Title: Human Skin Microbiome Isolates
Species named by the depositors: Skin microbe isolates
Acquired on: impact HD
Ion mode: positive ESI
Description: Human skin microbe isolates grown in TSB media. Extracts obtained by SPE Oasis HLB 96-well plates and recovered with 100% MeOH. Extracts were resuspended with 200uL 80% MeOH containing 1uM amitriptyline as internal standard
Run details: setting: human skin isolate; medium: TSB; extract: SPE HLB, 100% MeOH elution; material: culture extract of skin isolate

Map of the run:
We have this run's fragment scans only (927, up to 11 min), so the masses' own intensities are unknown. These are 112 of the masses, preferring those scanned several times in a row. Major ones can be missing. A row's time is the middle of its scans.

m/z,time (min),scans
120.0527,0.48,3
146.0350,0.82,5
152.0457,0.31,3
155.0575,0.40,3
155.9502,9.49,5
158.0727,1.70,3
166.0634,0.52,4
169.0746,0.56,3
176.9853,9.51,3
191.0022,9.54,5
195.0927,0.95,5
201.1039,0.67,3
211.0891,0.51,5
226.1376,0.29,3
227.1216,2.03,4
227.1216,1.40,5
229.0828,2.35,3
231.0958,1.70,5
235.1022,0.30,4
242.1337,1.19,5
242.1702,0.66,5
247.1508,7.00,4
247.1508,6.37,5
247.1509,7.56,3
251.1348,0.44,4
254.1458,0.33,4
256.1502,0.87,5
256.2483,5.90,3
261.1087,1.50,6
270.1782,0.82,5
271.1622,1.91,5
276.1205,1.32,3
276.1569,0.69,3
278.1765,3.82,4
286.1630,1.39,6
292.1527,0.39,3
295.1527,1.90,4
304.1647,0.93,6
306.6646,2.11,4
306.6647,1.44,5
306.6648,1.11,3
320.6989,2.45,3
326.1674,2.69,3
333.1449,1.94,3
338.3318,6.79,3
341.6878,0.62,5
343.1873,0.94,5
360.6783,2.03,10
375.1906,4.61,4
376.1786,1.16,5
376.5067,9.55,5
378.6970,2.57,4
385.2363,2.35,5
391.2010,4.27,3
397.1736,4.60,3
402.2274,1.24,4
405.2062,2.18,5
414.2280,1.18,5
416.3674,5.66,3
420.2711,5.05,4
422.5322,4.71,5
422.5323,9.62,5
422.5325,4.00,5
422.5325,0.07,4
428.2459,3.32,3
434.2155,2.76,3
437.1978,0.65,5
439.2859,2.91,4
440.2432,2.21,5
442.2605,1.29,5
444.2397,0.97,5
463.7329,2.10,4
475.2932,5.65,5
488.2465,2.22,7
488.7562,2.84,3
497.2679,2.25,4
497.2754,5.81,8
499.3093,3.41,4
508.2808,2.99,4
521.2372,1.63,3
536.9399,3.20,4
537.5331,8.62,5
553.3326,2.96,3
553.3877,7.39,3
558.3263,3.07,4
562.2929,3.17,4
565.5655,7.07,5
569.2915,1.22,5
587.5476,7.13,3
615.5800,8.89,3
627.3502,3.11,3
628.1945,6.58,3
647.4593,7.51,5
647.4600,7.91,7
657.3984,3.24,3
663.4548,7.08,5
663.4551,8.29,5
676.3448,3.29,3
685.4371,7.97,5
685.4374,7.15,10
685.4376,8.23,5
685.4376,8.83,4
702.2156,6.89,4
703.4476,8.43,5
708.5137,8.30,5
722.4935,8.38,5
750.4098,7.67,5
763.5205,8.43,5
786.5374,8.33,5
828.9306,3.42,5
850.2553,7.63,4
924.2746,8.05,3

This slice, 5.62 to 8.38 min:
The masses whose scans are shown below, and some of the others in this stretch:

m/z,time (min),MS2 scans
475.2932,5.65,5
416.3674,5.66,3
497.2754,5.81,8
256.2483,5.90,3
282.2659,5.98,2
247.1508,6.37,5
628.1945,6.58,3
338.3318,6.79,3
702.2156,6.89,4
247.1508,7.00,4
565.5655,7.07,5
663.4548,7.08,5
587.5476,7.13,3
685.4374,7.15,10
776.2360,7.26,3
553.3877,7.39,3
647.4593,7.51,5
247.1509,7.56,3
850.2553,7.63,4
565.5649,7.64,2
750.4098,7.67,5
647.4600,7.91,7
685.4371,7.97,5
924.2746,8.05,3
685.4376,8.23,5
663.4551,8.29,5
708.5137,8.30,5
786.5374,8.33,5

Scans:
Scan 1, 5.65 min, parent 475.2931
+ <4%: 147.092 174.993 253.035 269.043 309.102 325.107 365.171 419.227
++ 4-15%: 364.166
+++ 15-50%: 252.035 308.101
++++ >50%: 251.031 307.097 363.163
Ion formula probably C26H35N8O+. Another ion of the same compound would help confirm this. Much of the strong signal is not assigned to this ion.

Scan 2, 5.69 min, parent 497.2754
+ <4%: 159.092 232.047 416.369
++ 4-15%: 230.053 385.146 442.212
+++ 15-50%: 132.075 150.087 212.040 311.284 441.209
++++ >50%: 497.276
Ion formula probably C26H34N8NaO+. A better scan would help confirm this.

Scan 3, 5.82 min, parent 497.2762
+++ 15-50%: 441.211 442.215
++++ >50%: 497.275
Ion formula probably C27H37N4O5+. A better scan would help confirm this.

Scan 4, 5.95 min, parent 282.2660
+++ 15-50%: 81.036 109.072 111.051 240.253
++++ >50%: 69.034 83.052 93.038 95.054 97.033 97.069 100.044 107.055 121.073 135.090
Unassigned.

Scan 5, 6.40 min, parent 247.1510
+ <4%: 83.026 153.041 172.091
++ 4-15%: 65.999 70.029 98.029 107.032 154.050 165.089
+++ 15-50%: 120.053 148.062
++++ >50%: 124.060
Unknown.

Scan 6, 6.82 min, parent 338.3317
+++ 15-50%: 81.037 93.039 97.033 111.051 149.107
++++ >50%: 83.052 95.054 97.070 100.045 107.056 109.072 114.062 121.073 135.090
Not annotated.

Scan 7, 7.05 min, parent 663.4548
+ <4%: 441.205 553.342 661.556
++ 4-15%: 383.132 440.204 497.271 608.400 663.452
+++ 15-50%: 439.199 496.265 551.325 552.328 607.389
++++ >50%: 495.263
The ion is C42H64O4P+. A better scan would help confirm this.

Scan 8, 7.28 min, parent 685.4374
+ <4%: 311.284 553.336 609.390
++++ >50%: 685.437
Ion formula probably C37H67O7P2+. A better scan would help confirm this.

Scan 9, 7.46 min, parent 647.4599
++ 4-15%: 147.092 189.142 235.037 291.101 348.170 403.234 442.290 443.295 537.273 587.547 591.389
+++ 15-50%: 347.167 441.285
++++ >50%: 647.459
The ion is C42H64O3P+. A better scan would help confirm this.

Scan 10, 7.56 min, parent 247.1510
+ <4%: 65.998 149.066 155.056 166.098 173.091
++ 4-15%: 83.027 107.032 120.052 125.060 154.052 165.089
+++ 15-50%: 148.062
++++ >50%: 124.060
Unassigned.

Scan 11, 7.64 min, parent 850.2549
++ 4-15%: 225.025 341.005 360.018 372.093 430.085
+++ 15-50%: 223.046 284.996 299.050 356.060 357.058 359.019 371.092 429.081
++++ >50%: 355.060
Ion formula probably C42H44NO18+. Another ion of the same compound would help confirm this. (p = 0.78)

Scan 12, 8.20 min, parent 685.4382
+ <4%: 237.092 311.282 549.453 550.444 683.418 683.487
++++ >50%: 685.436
Ion formula probably C42H63NaO4P+. Another ion of the same compound would help confirm this.

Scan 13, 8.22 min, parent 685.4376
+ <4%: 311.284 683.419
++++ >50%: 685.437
The ion is C42H63NaO4P+. Another ion of the same compound would help confirm this.

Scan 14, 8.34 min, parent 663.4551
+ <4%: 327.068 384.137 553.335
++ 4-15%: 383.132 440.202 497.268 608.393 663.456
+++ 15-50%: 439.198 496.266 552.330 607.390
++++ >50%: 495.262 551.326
The ion is C42H64O4P+. A better scan would help confirm this.

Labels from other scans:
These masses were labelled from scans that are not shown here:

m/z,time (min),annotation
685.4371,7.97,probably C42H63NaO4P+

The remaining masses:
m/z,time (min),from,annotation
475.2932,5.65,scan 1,tentatively C26H35N8O+ (the spectrum may be mixed)
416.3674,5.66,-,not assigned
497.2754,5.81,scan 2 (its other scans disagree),tentatively C26H34N8NaO+
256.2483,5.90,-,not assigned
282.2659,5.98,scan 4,not assigned
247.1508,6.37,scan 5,not assigned
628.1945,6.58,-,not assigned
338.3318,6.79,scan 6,not assigned
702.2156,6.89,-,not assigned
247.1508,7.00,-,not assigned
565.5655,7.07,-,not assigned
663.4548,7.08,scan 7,probably C42H64O4P+
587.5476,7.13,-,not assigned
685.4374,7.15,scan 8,tentatively C37H67O7P2+
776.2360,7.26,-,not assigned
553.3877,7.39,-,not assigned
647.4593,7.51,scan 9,probably C42H64O3P+
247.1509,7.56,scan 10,not assigned
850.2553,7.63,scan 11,tentatively C42H44NO18+
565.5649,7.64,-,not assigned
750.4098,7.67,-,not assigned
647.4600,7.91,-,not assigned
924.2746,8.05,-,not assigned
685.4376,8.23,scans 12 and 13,tentatively C42H63NaO4P+
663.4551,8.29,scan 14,probably C42H64O4P+
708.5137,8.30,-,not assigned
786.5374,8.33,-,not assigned